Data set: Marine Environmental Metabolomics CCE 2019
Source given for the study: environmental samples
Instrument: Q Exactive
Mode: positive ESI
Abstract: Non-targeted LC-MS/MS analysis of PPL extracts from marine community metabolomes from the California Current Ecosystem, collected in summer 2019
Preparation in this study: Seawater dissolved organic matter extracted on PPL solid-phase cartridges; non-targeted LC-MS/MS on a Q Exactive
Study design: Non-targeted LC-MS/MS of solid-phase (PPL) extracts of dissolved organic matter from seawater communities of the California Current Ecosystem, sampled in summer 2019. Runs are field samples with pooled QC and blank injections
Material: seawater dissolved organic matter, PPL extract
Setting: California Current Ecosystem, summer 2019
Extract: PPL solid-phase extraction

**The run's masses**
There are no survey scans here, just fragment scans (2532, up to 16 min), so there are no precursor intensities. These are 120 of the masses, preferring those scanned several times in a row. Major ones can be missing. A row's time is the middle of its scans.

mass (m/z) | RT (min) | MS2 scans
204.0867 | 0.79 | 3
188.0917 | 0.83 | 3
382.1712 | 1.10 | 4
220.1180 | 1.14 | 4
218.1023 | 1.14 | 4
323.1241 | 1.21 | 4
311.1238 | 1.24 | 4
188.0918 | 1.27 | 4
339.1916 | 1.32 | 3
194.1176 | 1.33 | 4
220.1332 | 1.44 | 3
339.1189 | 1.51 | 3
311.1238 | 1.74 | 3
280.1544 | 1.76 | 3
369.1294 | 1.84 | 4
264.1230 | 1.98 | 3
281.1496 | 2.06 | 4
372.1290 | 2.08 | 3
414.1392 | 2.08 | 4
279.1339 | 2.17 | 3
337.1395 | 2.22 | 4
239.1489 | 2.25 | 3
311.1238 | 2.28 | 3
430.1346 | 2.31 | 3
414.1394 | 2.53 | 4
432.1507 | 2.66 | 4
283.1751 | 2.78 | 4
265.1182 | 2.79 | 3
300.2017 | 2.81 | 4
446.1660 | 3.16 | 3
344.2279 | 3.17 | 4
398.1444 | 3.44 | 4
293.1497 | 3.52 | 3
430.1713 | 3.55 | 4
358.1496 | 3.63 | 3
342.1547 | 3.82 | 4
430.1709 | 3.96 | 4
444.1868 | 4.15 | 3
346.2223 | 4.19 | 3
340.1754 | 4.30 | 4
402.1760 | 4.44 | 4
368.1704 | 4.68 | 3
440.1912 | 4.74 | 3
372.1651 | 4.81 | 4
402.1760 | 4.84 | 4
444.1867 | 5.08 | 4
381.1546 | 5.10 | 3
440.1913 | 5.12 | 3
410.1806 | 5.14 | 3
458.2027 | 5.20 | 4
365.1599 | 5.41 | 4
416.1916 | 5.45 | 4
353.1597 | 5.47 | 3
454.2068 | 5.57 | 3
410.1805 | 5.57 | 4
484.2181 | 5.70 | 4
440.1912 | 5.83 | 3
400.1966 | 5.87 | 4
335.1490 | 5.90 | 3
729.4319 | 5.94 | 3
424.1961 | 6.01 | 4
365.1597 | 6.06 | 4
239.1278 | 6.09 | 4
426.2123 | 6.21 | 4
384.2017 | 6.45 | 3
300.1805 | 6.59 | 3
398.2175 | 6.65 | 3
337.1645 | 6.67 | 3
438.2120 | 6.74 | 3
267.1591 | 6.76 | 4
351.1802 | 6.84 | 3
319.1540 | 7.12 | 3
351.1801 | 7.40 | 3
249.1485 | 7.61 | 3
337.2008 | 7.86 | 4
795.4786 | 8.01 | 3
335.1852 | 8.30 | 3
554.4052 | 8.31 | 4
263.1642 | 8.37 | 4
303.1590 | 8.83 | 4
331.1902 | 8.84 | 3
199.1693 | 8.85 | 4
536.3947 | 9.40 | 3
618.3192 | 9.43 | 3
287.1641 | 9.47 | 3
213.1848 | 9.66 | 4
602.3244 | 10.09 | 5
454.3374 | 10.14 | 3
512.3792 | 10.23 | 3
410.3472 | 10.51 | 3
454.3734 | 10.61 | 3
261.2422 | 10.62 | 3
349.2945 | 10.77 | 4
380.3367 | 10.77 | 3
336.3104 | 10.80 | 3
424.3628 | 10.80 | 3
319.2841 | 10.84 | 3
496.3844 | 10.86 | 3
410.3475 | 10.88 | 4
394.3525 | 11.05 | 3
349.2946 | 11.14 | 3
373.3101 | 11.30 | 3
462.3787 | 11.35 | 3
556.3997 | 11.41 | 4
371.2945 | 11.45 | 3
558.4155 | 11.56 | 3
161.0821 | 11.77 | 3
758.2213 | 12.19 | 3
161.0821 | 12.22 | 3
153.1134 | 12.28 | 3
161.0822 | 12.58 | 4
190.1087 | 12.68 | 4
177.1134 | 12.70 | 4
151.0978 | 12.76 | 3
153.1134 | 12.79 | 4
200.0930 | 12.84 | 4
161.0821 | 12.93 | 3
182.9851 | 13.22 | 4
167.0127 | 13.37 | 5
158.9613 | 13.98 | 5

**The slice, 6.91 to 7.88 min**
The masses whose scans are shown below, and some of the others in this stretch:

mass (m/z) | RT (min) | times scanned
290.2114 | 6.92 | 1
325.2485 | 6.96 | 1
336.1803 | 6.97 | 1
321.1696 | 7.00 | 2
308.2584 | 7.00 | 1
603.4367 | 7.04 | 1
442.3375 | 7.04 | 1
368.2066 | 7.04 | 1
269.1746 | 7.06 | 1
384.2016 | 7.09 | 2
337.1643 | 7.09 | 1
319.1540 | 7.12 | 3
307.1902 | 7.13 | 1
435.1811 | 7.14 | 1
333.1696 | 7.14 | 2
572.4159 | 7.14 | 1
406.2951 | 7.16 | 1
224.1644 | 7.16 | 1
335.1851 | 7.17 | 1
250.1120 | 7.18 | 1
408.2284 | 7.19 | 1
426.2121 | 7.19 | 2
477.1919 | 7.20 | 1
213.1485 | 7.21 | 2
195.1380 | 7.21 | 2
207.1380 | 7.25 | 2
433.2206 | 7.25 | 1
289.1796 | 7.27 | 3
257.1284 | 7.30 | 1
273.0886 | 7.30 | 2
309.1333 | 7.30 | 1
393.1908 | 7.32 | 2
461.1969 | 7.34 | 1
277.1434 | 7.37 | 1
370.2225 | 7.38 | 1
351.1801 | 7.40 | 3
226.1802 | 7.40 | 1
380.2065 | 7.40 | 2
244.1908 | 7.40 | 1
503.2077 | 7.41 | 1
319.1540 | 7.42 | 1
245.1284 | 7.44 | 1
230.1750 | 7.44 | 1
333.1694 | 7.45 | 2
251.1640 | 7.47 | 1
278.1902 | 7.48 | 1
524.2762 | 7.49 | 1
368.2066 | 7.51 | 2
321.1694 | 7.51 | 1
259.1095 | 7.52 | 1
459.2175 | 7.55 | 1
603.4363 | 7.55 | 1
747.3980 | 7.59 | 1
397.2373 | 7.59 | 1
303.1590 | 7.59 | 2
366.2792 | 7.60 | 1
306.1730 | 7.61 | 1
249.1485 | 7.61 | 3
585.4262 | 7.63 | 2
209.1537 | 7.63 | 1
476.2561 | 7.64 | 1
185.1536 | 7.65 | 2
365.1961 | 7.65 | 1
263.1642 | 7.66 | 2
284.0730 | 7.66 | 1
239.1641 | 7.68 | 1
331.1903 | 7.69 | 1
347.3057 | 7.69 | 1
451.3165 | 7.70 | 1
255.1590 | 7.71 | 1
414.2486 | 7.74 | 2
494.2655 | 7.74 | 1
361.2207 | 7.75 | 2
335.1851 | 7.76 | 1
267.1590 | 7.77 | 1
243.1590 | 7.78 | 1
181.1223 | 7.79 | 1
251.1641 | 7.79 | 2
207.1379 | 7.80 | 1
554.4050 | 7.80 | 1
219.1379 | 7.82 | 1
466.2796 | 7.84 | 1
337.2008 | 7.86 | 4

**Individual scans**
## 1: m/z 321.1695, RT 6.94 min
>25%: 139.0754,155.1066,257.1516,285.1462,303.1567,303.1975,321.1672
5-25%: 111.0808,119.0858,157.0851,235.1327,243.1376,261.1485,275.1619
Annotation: Neutral losses: C2H4O2 to 261.1485. Low-mass fragments fit 119.0858 C9H11+, 111.0808 C7H11O+. No confident formula. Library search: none.

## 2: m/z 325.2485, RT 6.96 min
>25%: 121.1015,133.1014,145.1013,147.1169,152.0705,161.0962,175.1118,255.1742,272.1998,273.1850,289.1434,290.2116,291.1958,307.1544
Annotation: Best ion formula, uncertain: C18H33N2O3+. This spectrum alone may not be enough to confirm it.
Fragment ions:
- m/z 290.2116 C18H28NO2+ (H2O + NH3 lost)
- m/z 175.1118 C12H15O+
- m/z 161.0962 C11H13O+
- m/z 152.0705 C8H10NO2+
- m/z 147.1169 C11H15+

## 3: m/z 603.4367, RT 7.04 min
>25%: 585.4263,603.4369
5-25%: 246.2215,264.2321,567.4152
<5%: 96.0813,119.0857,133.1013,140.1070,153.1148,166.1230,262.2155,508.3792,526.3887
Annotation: Composition C35H59N2O6+; not identified further.
Fragment ions:
- m/z 603.4369 C35H59N2O6+ precursor
- m/z 508.3792 C33H50NO3+
- m/z 264.2321 C17H30NO+
- m/z 246.2215 C17H28N+
- m/z 140.1070 C8H14NO+
- m/z 96.0813 C6H10N+

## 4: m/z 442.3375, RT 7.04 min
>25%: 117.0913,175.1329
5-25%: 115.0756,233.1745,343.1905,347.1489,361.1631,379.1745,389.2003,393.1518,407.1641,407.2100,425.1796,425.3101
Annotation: [M+NH4]+ of C21H44O8; probably PPG (7), CC(O)COC(C)COC(C)COC(C)COC(C)COC(C)COC(C)CO or a near isomer. This scan alone may not settle the call.
Structure candidates for C21H44O8 [M+NH4]+, most likely first:
- PPG (7), CC(O)COC(C)COC(C)COC(C)COC(C)COC(C)COC(C)CO 0.15
- something else 0.85
Fragment ions:
- m/z 233.1745 C12H25O4+
- m/z 175.1329 C9H19O3+
- m/z 117.0913 C6H13O2+
- m/z 115.0756 C6H11O2+

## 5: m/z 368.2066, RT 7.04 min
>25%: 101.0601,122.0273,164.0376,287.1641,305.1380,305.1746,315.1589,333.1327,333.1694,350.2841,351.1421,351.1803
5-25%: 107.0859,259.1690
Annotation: Composition C19H30NO6+; not identified further.

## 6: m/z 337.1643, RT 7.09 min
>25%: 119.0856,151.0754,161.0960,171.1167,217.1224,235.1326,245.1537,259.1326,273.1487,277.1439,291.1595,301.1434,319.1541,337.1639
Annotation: Composition C18H25O6+; not identified further.
Fragment ions:
- m/z 337.1639 C18H25O6+ precursor
- m/z 319.1541 C18H23O5+ (H2O lost)
- m/z 291.1595 C17H23O4+ (CH2O2 lost)
- m/z 277.1439 C16H21O4+ (C2H4O2 lost)
- m/z 273.1487 C17H21O3+ (CH2O2 + H2O lost)
- m/z 245.1537 C16H21O2+ (C2H4O4 lost)
- m/z 217.1224 C14H17O2+
- m/z 171.1167 C13H15+
- m/z 161.0960 C11H13O+
- m/z 151.0754 C9H11O2+
- m/z 119.0856 C9H11+

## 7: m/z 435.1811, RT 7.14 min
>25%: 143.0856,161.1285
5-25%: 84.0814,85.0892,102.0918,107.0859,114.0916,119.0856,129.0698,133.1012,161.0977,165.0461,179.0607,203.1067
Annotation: Low-mass fragments fit 161.1285 C7H17N2O2+, 143.0856 C11H11+, 119.0856 C9H11+, 114.0916 C6H12NO+, 107.0859 C8H11+, 102.0918 C5H12NO+, 84.0814 C5H10N+. Possible markers: 84.0814 (lysine or pipecolate immonium). No confident formula. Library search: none.

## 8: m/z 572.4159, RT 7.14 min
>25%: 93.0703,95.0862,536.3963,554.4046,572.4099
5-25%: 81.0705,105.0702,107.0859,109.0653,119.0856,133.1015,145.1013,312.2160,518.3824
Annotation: Neutral losses: 2 H2O to 536.3963. Low-mass fragments fit 119.0856 C9H11+, 109.0653 C7H9O+, 107.0859 C8H11+, 105.0702 C8H9+, 95.0862 C7H11+, 93.0703 C7H9+, 81.0705 C6H9+. No confident formula. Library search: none.

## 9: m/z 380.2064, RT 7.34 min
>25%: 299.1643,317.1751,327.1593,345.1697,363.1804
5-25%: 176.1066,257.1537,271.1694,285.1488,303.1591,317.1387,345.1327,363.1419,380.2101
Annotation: Ion C20H30NO6+, likely [M+NH4]+ of C20H26O6; structure open.
Fragment ions:
- m/z 380.2101 C20H30NO6+ precursor
- m/z 363.1804 C20H27O6+ (NH3 lost)
- m/z 345.1697 C20H25O5+ (H2O + NH3 lost)
- m/z 327.1593 C20H23O4+ (2 H2O + NH3 lost)
- m/z 317.1751 C19H25O4+ (CH5NO2 lost)
- m/z 317.1387 C18H21O5+
- m/z 303.1591 C18H23O4+ (C2H7NO2 lost)
- m/z 299.1643 C19H23O3+
- m/z 285.1488 C18H21O3+
- m/z 271.1694 C18H23O2+
- m/z 257.1537 C17H21O2+
- m/z 176.1066 C11H14NO+

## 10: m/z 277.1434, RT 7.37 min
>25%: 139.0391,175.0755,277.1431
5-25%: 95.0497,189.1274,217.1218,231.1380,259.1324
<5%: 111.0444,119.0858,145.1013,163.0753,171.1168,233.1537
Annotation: Composition C16H21O4+; not identified further.
Fragment ions:
- m/z 277.1431 C16H21O4+ precursor
- m/z 233.1537 C15H21O2+ (CO2 lost)
- m/z 231.1380 C15H19O2+ (CH2O2 lost)
- m/z 189.1274 C13H17O+ (C3H4O3 lost)
- m/z 175.0755 C11H11O2+
- m/z 171.1168 C13H15+
- m/z 163.0753 C10H11O2+
- m/z 139.0391 C7H7O3+
- m/z 119.0858 C9H11+
- m/z 111.0444 C6H7O2+
- m/z 95.0497 C6H7O+

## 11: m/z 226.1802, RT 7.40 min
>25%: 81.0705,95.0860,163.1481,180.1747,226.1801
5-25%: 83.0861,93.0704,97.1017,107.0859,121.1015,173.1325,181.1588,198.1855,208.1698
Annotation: Composition C13H24NO2+; not identified further.
Structure candidates, most likely first:
- 13-amino-13-oxotridecanoic acid, NC(=O)CCCCCCCCCCCC(=O)O as [M+H-H2O]+ (in silico) 0.09
- azacyclotetradecane-2,14-dione, O=C1CCCCCCCCCCCC(=O)N1 as [M+H]+ 0.03
- 12-(methylamino)-12-oxododecanoic acid, CNC(=O)CCCCCCCCCCC(=O)O as [M+H-H2O]+ 0.03
- something else 0.85
Fragment ions:
- m/z 226.1801 C13H24NO2+ precursor
- m/z 208.1698 C13H22NO+ (H2O lost)
- m/z 198.1855 C12H24NO+ (CO lost)
- m/z 181.1588 C12H21O+ (CH3NO lost)
- m/z 180.1747 C12H22N+ (CH2O2 lost)
- m/z 173.1325 C13H17+ (2 H2O + NH3 lost)
- m/z 163.1481 C12H19+ (CH5NO2 lost)
- m/z 107.0859 C8H11+
- m/z 97.1017 C7H13+
- m/z 95.0860 C7H11+
- m/z 93.0704 C7H9+
- m/z 83.0861 C6H11+
- m/z 81.0705 C6H9+

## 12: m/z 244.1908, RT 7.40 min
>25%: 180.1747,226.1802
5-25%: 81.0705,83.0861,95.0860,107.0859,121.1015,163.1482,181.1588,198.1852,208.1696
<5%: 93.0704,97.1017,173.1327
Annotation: Ion C13H26NO3+, likely [M+H]+ of C13H25NO3; structure open.
Structure candidates for C13H25NO3 [M+H]+, most likely first:
- 13-amino-13-oxotridecanoic acid, NC(=O)CCCCCCCCCCCC(=O)O (in silico) 0.21
- something else 0.79
Fragment ions:
- m/z 226.1802 C13H24NO2+ (H2O lost)
- m/z 208.1696 C13H22NO+ (2 H2O lost)
- m/z 198.1852 C12H24NO+ (CH2O2 lost)
- m/z 181.1588 C12H21O+ (CH5NO2 lost)
- m/z 180.1747 C12H22N+ (CH2O2 + H2O lost)
- m/z 173.1327 C13H17+
- m/z 163.1482 C12H19+
- m/z 107.0859 C8H11+
- m/z 97.1017 C7H13+
- m/z 95.0860 C7H11+
- m/z 83.0861 C6H11+
- m/z 81.0705 C6H9+

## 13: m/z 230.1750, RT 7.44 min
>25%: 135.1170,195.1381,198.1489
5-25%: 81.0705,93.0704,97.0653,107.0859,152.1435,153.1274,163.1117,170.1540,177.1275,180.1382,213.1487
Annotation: Ion C12H24NO3+, likely [M+H]+ of C12H23NO3; structure open.
Fragment ions:
- m/z 213.1487 C12H21O3+ (NH3 lost)
- m/z 198.1489 C11H20NO2+ (CH4O lost)
- m/z 195.1381 C12H19O2+ (H2O + NH3 lost)
- m/z 180.1382 C11H18NO+
- m/z 177.1275 C12H17O+ (2 H2O + NH3 lost)
- m/z 170.1540 C10H20NO+ (C2H4O2 lost)
- m/z 163.1117 C11H15O+
- m/z 153.1274 C10H17O+ (C2H7NO2 lost)
- m/z 152.1435 C10H18N+ (C2H6O3 lost)
- m/z 135.1170 C10H15+
- m/z 107.0859 C8H11+
- m/z 97.0653 C6H9O+
- m/z 93.0704 C7H9+
- m/z 81.0705 C6H9+

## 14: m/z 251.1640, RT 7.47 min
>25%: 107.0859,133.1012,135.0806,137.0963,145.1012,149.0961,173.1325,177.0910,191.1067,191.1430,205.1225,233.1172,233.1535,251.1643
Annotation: Ion C15H23O3+, likely [M+H]+ of C15H22O3; structure open.
Fragment ions:
- m/z 251.1643 C15H23O3+ precursor
- m/z 233.1535 C15H21O2+ (H2O lost)
- m/z 205.1225 C13H17O2+ (C2H6O lost)
- m/z 191.1430 C13H19O+ (C2H4O2 lost)
- m/z 191.1067 C12H15O2+ (C3H8O lost)
- m/z 177.0910 C11H13O2+ (C4H10O lost)
- m/z 173.1325 C13H17+ (C2H6O3 lost)
- m/z 149.0961 C10H13O+
- m/z 137.0963 C9H13O+
- m/z 135.0806 C9H11O+
- m/z 107.0859 C8H11+

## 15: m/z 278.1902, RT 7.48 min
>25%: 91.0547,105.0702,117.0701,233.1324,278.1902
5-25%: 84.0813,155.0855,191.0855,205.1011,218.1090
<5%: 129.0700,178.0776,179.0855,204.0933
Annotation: Composition C20H24N+; not identified further. Likely class: Dibenzocycloheptenes.
Fragment ions:
- m/z 278.1902 C20H24N+ precursor
- m/z 233.1324 C18H17+ (C2H7N lost)
- m/z 218.1090 C17H14+•
- m/z 205.1011 C16H13+ (C4H11N lost)
- m/z 191.0855 C15H11+ (C5H13N lost)
- m/z 179.0855 C14H11+ (C6H13N lost)
- m/z 155.0855 C12H11+
- m/z 129.0700 C10H9+
- m/z 117.0701 C9H9+
- m/z 105.0702 C8H9+
- m/z 91.0547 C7H7+
- m/z 84.0813 C5H10N+

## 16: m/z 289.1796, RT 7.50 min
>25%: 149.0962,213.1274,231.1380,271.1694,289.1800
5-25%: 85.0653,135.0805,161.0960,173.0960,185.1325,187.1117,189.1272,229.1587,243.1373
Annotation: Composition C18H25O3+; not identified further.
Fragment ions:
- m/z 289.1800 C18H25O3+ precursor
- m/z 271.1694 C18H23O2+ (H2O lost)
- m/z 231.1380 C15H19O2+ (C3H6O lost)
- m/z 229.1587 C16H21O+ (C2H4O2 lost)
- m/z 213.1274 C15H17O+ (C3H8O2 lost)
- m/z 189.1272 C13H17O+
- m/z 187.1117 C13H15O+
- m/z 185.1325 C14H17+
- m/z 173.0960 C12H13O+
- m/z 161.0960 C11H13O+
- m/z 149.0962 C10H13O+
- m/z 135.0805 C9H11O+
- m/z 85.0653 C5H9O+

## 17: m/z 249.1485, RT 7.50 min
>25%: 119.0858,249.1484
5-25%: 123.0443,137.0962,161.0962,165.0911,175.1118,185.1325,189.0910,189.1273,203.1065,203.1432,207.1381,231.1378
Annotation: Ion C15H21O3+, likely [M+H]+ of C15H20O3; structure open.
Fragment ions:
- m/z 249.1484 C15H21O3+ precursor
- m/z 231.1378 C15H19O2+ (H2O lost)
- m/z 207.1381 C13H19O2+ (C2H2O lost)
- m/z 203.1432 C14H19O+ (CH2O2 lost)
- m/z 203.1065 C13H15O2+ (C2H6O lost)
- m/z 189.1273 C13H17O+ (C2H4O2 lost)
- m/z 189.0910 C12H13O2+ (C3H8O lost)
- m/z 185.1325 C14H17+ (CH2O2 + H2O lost)
- m/z 175.1118 C12H15O+ (C3H6O2 lost)
- m/z 165.0911 C10H13O2+ (C5H8O lost)
- m/z 161.0962 C11H13O+ (C4H8O2 lost)
- m/z 137.0962 C9H13O+
- m/z 123.0443 C7H7O2+
- m/z 119.0858 C9H11+

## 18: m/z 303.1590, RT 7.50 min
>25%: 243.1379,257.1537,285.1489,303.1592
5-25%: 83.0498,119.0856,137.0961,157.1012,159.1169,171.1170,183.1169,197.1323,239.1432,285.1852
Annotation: Composition C18H23O4+; not identified further.
Fragment ions:
- m/z 303.1592 C18H23O4+ precursor
- m/z 285.1489 C18H21O3+ (H2O lost)
- m/z 257.1537 C17H21O2+ (CH2O2 lost)
- m/z 243.1379 C16H19O2+ (C2H4O2 lost)
- m/z 239.1432 C17H19O+ (CH2O2 + H2O lost)
- m/z 197.1323 C15H17+
- m/z 183.1169 C14H15+
- m/z 171.1170 C13H15+
- m/z 159.1169 C12H15+
- m/z 157.1012 C12H13+
- m/z 137.0961 C9H13O+
- m/z 119.0856 C9H11+
- m/z 83.0498 C5H7O+

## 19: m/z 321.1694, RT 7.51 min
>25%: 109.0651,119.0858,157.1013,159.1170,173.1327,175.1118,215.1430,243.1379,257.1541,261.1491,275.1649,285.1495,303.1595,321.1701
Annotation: Ion C18H25O5+, likely [M+H]+ of C18H24O5; structure open.
Fragment ions:
- m/z 321.1701 C18H25O5+ precursor
- m/z 303.1595 C18H23O4+ (H2O lost)
- m/z 285.1495 C18H21O3+ (2 H2O lost)
- m/z 275.1649 C17H23O3+ (CH2O2 lost)
- m/z 261.1491 C16H21O3+ (C2H4O2 lost)
- m/z 257.1541 C17H21O2+ (CH2O2 + H2O lost)
- m/z 243.1379 C16H19O2+ (C2H6O3 lost)
- m/z 215.1430 C15H19O+
- m/z 175.1118 C12H15O+
- m/z 173.1327 C13H17+
- m/z 159.1170 C12H15+
- m/z 157.1013 C12H13+
- m/z 119.0858 C9H11+
- m/z 109.0651 C7H9O+

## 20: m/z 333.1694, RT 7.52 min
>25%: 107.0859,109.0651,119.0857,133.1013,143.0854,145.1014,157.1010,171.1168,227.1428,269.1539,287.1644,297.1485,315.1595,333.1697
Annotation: Composition C19H25O5+; not identified further.
Fragment ions:
- m/z 333.1697 C19H25O5+ precursor
- m/z 315.1595 C19H23O4+ (H2O lost)
- m/z 297.1485 C19H21O3+ (2 H2O lost)
- m/z 287.1644 C18H23O3+ (CH2O2 lost)
- m/z 269.1539 C18H21O2+ (CH2O2 + H2O lost)
- m/z 227.1428 C16H19O+
- m/z 171.1168 C13H15+
- m/z 157.1010 C12H13+
- m/z 143.0854 C11H11+
- m/z 119.0857 C9H11+
- m/z 109.0651 C7H9O+
- m/z 107.0859 C8H11+

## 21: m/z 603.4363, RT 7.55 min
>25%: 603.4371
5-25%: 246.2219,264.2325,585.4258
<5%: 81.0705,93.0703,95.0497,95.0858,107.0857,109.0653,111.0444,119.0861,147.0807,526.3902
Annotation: Best ion formula, uncertain: C35H59N2O6+.
Fragment ions:
- m/z 603.4371 C35H59N2O6+ precursor
- m/z 526.3902 C33H52NO4+ (C2H7NO2 lost)
- m/z 264.2325 C17H30NO+
- m/z 246.2219 C17H28N+
- m/z 147.0807 C10H11O+
- m/z 119.0861 C9H11+
- m/z 111.0444 C6H7O2+
- m/z 109.0653 C7H9O+
- m/z 107.0857 C8H11+
- m/z 95.0858 C7H11+
- m/z 95.0497 C6H7O+
- m/z 93.0703 C7H9+
- m/z 81.0705 C6H9+

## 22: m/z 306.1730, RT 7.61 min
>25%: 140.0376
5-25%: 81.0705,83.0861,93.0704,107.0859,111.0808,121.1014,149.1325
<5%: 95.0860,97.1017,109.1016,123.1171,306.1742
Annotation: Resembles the [M+H]+ spectrum of FA 11:1 amide of taurine (m/z 292.1577); the precursor differs by +CH2. That gives C14H27NO4S ([M+H]+). Likely change: one more CH2 (methylated form or homolog). The formula is firmer than the structure.
Fragment ions:
- m/z 306.1742 C14H28NO4S+ precursor
- m/z 149.1325 C11H17+
- m/z 140.0376 C3H10NO3S+
- m/z 123.1171 C9H15+
- m/z 111.0808 C7H11O+
- m/z 109.1016 C8H13+
- m/z 107.0859 C8H11+
- m/z 97.1017 C7H13+
- m/z 95.0860 C7H11+
- m/z 93.0704 C7H9+
- m/z 83.0861 C6H11+
- m/z 81.0705 C6H9+

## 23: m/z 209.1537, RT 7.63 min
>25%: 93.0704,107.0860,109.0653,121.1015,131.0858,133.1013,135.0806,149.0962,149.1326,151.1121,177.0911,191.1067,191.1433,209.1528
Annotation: Composition C13H21O2+; not identified further.
Fragment ions:
- m/z 209.1528 C13H21O2+ precursor
- m/z 191.1433 C13H19O+ (H2O lost)
- m/z 151.1121 C10H15O+ (C3H6O lost)
- m/z 149.1326 C11H17+ (C2H4O2 lost)
- m/z 149.0962 C10H13O+ (C3H8O lost)
- m/z 135.0806 C9H11O+ (C4H10O lost)
- m/z 131.0858 C10H11+
- m/z 109.0653 C7H9O+
- m/z 107.0860 C8H11+
- m/z 93.0704 C7H9+

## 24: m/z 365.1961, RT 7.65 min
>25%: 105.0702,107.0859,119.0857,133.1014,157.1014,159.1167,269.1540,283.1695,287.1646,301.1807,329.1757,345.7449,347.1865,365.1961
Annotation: Ion C20H29O6+, likely [M+H]+ of C20H28O6; structure open.
Fragment ions:
- m/z 365.1961 C20H29O6+ precursor
- m/z 347.1865 C20H27O5+ (H2O lost)
- m/z 329.1757 C20H25O4+ (2 H2O lost)
- m/z 301.1807 C19H25O3+ (CH2O2 + H2O lost)
- m/z 287.1646 C18H23O3+ (C2H6O3 lost)
- m/z 283.1695 C19H23O2+
- m/z 269.1540 C18H21O2+
- m/z 159.1167 C12H15+
- m/z 157.1014 C12H13+
- m/z 119.0857 C9H11+
- m/z 107.0859 C8H11+
- m/z 105.0702 C8H9+

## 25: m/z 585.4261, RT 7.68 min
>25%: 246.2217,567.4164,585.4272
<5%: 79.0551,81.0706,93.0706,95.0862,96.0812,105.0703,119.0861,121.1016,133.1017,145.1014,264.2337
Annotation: Composition C35H57N2O5+; not identified further.
Fragment ions:
- m/z 585.4272 C35H57N2O5+ precursor
- m/z 567.4164 C35H55N2O4+ (H2O lost)
- m/z 246.2217 C17H28N+
- m/z 119.0861 C9H11+
- m/z 105.0703 C8H9+
- m/z 96.0812 C6H10N+
- m/z 81.0706 C6H9+

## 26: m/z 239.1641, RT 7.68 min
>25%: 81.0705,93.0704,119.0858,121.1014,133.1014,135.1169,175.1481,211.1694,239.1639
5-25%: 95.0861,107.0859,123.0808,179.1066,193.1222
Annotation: Composition C14H23O3+; not identified further.
Fragment ions:
- m/z 239.1639 C14H23O3+ precursor
- m/z 211.1694 C13H23O2+ (CO lost)
- m/z 193.1222 C12H17O2+ (C2H6O lost)
- m/z 179.1066 C11H15O2+ (C3H8O lost)
- m/z 175.1481 C13H19+ (CH2O2 + H2O lost)
- m/z 135.1169 C10H15+
- m/z 123.0808 C8H11O+
- m/z 119.0858 C9H11+
- m/z 107.0859 C8H11+
- m/z 95.0861 C7H11+
- m/z 93.0704 C7H9+
- m/z 81.0705 C6H9+

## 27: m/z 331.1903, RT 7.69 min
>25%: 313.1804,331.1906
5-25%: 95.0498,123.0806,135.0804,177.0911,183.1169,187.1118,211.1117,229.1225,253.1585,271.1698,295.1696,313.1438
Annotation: Composition C20H27O4+; not identified further.
Fragment ions:
- m/z 331.1906 C20H27O4+ precursor
- m/z 313.1804 C20H25O3+ (H2O lost)
- m/z 295.1696 C20H23O2+ (2 H2O lost)
- m/z 271.1698 C18H23O2+ (C2H4O2 lost)
- m/z 229.1225 C15H17O2+
- m/z 211.1117 C15H15O+
- m/z 187.1118 C13H15O+
- m/z 183.1169 C14H15+
- m/z 177.0911 C11H13O2+
- m/z 135.0804 C9H11O+
- m/z 123.0806 C8H11O+
- m/z 95.0498 C6H7O+

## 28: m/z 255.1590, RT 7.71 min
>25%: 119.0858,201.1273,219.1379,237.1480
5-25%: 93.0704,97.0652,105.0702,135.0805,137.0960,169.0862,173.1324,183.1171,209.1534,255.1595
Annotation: Ion C14H23O4+, likely [M+H]+ of C14H22O4; structure open.
Fragment ions:
- m/z 255.1595 C14H23O4+ precursor
- m/z 219.1379 C14H19O2+ (2 H2O lost)
- m/z 209.1534 C13H21O2+ (CH2O2 lost)
- m/z 201.1273 C14H17O+ (3 H2O lost)
- m/z 183.1171 C14H15+
- m/z 173.1324 C13H17+
- m/z 169.0862 C9H13O3+ (C5H10O lost)
- m/z 137.0960 C9H13O+
- m/z 135.0805 C9H11O+
- m/z 119.0858 C9H11+
- m/z 105.0702 C8H9+
- m/z 97.0652 C6H9O+
- m/z 93.0704 C7H9+

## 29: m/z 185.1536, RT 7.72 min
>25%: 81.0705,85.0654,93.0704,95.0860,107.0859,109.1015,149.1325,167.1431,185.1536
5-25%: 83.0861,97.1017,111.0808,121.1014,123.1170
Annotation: Ion C11H21O2+, likely [M+H]+ of C11H20O2; structure open.
Fragment ions:
- m/z 185.1536 C11H21O2+ precursor
- m/z 167.1431 C11H19O+ (H2O lost)
- m/z 149.1325 C11H17+ (2 H2O lost)
- m/z 123.1170 C9H15+ (C2H6O2 lost)
- m/z 111.0808 C7H11O+ (C4H10O lost)
- m/z 109.1015 C8H13+ (C3H8O2 lost)
- m/z 107.0859 C8H11+
- m/z 97.1017 C7H13+ (C4H8O2 lost)
- m/z 95.0860 C7H11+ (C4H10O2 lost)
- m/z 93.0704 C7H9+
- m/z 85.0654 C5H9O+
- m/z 83.0861 C6H11+
- m/z 81.0705 C6H9+

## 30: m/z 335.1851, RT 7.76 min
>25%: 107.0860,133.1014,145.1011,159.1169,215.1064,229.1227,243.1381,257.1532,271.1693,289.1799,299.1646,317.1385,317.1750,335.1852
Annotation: Composition C19H27O5+; not identified further.
Fragment ions:
- m/z 335.1852 C19H27O5+ precursor
- m/z 317.1750 C19H25O4+ (H2O lost)
- m/z 299.1646 C19H23O3+ (2 H2O lost)
- m/z 289.1799 C18H25O3+ (CH2O2 lost)
- m/z 271.1693 C18H23O2+ (CH2O2 + H2O lost)
- m/z 243.1381 C16H19O2+ (C3H8O3 lost)
- m/z 229.1227 C15H17O2+
- m/z 215.1064 C14H15O2+
- m/z 159.1169 C12H15+
- m/z 107.0860 C8H11+

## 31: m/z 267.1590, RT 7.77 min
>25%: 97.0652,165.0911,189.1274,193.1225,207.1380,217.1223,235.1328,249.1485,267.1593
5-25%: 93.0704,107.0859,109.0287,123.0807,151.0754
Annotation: Composition C15H23O4+; not identified further.
Fragment ions:
- m/z 267.1593 C15H23O4+ precursor
- m/z 249.1485 C15H21O3+ (H2O lost)
- m/z 235.1328 C14H19O3+ (CH4O lost)
- m/z 217.1223 C14H17O2+
- m/z 207.1380 C13H19O2+ (C2H4O2 lost)
- m/z 193.1225 C12H17O2+ (C3H6O2 lost)
- m/z 189.1274 C13H17O+ (C2H6O3 lost)
- m/z 165.0911 C10H13O2+
- m/z 151.0754 C9H11O2+
- m/z 123.0807 C8H11O+
- m/z 109.0287 C6H5O2+
- m/z 107.0859 C8H11+
- m/z 97.0652 C6H9O+
- m/z 93.0704 C7H9+

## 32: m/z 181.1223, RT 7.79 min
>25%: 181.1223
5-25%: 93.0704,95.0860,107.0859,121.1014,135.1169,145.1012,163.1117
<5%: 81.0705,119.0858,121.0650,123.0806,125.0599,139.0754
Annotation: [M+H]+ of Dihydroactinidiolide (C11H16O2); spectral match. CC1(C)CCCC2(C)OC(=O)C=C12.
Fragment ions:
- m/z 181.1223 C11H17O2+ precursor
- m/z 163.1117 C11H15O+ (H2O lost)
- m/z 139.0754 C8H11O2+ (C3H6 lost)
- m/z 135.1169 C10H15+ (CH2O2 lost)
- m/z 125.0599 C7H9O2+ (C4H8 lost)
- m/z 123.0806 C8H11O+ (C3H6O lost)
- m/z 121.0650 C8H9O+ (C3H8O lost)
- m/z 119.0858 C9H11+ (C2H6O2 lost)
- m/z 107.0859 C8H11+ (C3H6O2 lost)
- m/z 95.0860 C7H11+ (C4H6O2 lost)
- m/z 93.0704 C7H9+ (C4H8O2 lost)
- m/z 81.0705 C6H9+

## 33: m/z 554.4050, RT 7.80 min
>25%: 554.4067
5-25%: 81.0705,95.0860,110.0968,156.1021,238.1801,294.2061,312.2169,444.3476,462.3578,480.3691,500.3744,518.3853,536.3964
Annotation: Composition C31H56NO7+; not identified further.
Fragment ions:
- m/z 554.4067 C31H56NO7+ precursor
- m/z 536.3964 C31H54NO6+ (H2O lost)
- m/z 518.3853 C31H52NO5+ (2 H2O lost)
- m/z 500.3744 C31H50NO4+ (3 H2O lost)
- m/z 480.3691 C28H50NO5+ (C3H6O2 lost)
- m/z 444.3476 C28H46NO3+
- m/z 238.1801 C14H24NO2+
- m/z 156.1021 C8H14NO2+
- m/z 110.0968 C7H12N+
- m/z 95.0860 C7H11+
- m/z 81.0705 C6H9+

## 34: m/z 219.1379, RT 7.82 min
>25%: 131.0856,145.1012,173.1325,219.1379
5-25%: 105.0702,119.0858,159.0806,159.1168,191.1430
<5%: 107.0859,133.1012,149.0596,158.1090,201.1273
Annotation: Composition C14H19O2+; not identified further.
Fragment ions:
- m/z 219.1379 C14H19O2+ precursor
- m/z 201.1273 C14H17O+ (H2O lost)
- m/z 191.1430 C13H19O+ (CO lost)
- m/z 173.1325 C13H17+ (CH2O2 lost)
- m/z 159.1168 C12H15+ (C2H4O2 lost)
- m/z 159.0806 C11H11O+ (C3H8O lost)
- m/z 149.0596 C9H9O2+ (C5H10 lost)
- m/z 131.0856 C10H11+ (C4H8O2 lost)
- m/z 119.0858 C9H11+
- m/z 107.0859 C8H11+
- m/z 105.0702 C8H9+

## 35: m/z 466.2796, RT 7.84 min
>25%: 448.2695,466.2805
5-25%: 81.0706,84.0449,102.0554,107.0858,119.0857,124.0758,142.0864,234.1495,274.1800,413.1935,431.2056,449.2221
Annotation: Composition C25H40NO7+; not identified further.
Fragment ions:
- m/z 466.2805 C25H40NO7+ precursor
- m/z 448.2695 C25H38NO6+ (H2O lost)
- m/z 234.1495 C14H20NO2+
- m/z 142.0864 C7H12NO2+
- m/z 124.0758 C7H10NO+
- m/z 119.0857 C9H11+
- m/z 107.0858 C8H11+
- m/z 102.0554 C4H8NO2+
- m/z 84.0449 C4H6NO+
- m/z 81.0706 C6H9+

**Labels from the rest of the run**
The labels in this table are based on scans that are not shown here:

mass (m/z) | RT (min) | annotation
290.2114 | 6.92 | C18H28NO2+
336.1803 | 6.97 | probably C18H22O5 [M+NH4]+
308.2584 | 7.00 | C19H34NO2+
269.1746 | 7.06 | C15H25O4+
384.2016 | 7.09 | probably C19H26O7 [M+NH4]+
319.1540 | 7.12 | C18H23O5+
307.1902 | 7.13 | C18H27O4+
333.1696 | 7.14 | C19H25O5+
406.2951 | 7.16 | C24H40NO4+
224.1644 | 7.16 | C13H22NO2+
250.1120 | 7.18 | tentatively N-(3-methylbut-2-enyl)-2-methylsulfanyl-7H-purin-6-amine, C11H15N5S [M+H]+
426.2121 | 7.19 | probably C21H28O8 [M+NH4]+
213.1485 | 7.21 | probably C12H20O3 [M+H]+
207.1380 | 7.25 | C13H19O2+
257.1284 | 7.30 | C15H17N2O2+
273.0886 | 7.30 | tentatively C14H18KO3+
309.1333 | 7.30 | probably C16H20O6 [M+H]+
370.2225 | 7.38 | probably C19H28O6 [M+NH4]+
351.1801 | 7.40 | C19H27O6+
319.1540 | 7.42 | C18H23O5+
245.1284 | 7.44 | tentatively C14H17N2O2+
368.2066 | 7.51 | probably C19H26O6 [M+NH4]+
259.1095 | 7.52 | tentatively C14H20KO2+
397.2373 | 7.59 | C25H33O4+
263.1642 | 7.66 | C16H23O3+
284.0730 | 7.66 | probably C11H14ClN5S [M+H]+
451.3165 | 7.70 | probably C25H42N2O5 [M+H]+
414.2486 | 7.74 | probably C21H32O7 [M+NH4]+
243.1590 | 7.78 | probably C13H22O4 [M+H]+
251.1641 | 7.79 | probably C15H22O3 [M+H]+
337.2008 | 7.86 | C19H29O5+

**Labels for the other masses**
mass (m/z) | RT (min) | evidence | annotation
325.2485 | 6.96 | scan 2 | tentatively C18H33N2O3+
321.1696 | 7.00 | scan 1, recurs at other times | not assigned (perhaps background, or a peak's tail)
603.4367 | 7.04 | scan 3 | C35H59N2O6+
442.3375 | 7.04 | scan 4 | likely PPG (7) or an isomer, C21H44O8 [M+NH4]+, usually a lab contaminant
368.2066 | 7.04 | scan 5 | probably C19H30NO6+
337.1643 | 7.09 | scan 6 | C18H25O6+
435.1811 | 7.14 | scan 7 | not assigned
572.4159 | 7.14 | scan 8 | not assigned
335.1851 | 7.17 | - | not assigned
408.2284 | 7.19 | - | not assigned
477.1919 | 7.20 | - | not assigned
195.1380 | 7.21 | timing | probably [M+H-H2O]+ of the molecule that gives 213.1485 (C12H20O3)
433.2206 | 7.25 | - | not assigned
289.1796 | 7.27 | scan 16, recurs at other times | C18H25O3+ (perhaps background, or a peak's tail)
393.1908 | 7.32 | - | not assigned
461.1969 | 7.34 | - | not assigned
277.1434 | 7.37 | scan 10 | C16H21O4+
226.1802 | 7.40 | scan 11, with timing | probably [M+H-H2O]+ of the molecule that gives 244.1908 (C13H25NO3)
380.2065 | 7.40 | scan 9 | probably C20H26O6 [M+NH4]+
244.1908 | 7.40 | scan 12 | probably C13H25NO3 [M+H]+
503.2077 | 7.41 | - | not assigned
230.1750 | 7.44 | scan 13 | probably C12H23NO3 [M+H]+
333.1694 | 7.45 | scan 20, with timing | probably [M+H-H2O]+ of the molecule that gives 368.2066 (C19H26O6)
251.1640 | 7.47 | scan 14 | probably C15H22O3 [M+H]+
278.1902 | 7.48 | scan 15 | C20H24N+
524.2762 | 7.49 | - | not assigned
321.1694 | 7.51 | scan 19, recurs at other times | probably C18H24O5 [M+H]+ (perhaps background, or a peak's tail)
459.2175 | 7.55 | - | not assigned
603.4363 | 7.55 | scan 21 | tentatively C35H59N2O6+
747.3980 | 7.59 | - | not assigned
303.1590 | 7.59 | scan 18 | C18H23O4+
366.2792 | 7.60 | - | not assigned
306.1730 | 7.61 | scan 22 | probably C14H27NO4S [M+H]+
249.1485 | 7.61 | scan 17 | probably C15H20O3 [M+H]+
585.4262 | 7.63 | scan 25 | C35H57N2O5+
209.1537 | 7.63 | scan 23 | C13H21O2+
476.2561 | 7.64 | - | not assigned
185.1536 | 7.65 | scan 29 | probably C11H20O2 [M+H]+
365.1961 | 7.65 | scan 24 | probably C20H28O6 [M+H]+
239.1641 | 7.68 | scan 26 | C14H23O3+
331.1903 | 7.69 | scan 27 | C20H27O4+
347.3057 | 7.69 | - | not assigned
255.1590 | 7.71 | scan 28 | probably C14H22O4 [M+H]+
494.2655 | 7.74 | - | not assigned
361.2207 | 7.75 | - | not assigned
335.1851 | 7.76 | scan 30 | C19H27O5+
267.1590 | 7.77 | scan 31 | C15H23O4+
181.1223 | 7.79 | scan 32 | putatively Dihydroactinidiolide, C11H16O2 [M+H]+
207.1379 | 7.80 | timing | probably [M+H-2H2O]+ of the molecule that gives 243.1590 (C13H22O4)
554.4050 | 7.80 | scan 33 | C31H56NO7+
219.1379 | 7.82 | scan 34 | C14H19O2+
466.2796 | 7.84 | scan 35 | C25H40NO7+

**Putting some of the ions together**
- At 7.21 min, 2 masses probably come from one molecule, C12H20O3: 213.1485 [M+H]+ and 195.1380 [M+H-H2O]+.
- At 7.40 min, 2 masses probably come from one molecule, C13H25NO3: 244.1908 [M+H]+ and 226.1802 [M+H-H2O]+.
- At 7.51 min, 2 masses probably come from one molecule, C19H26O6: 368.2066 [M+NH4]+ and 333.1694 [M+H-H2O]+.
- At 7.78 min, 2 masses probably come from one molecule, C13H22O4: 243.1590 [M+H]+ and 207.1379 [M+H-2H2O]+.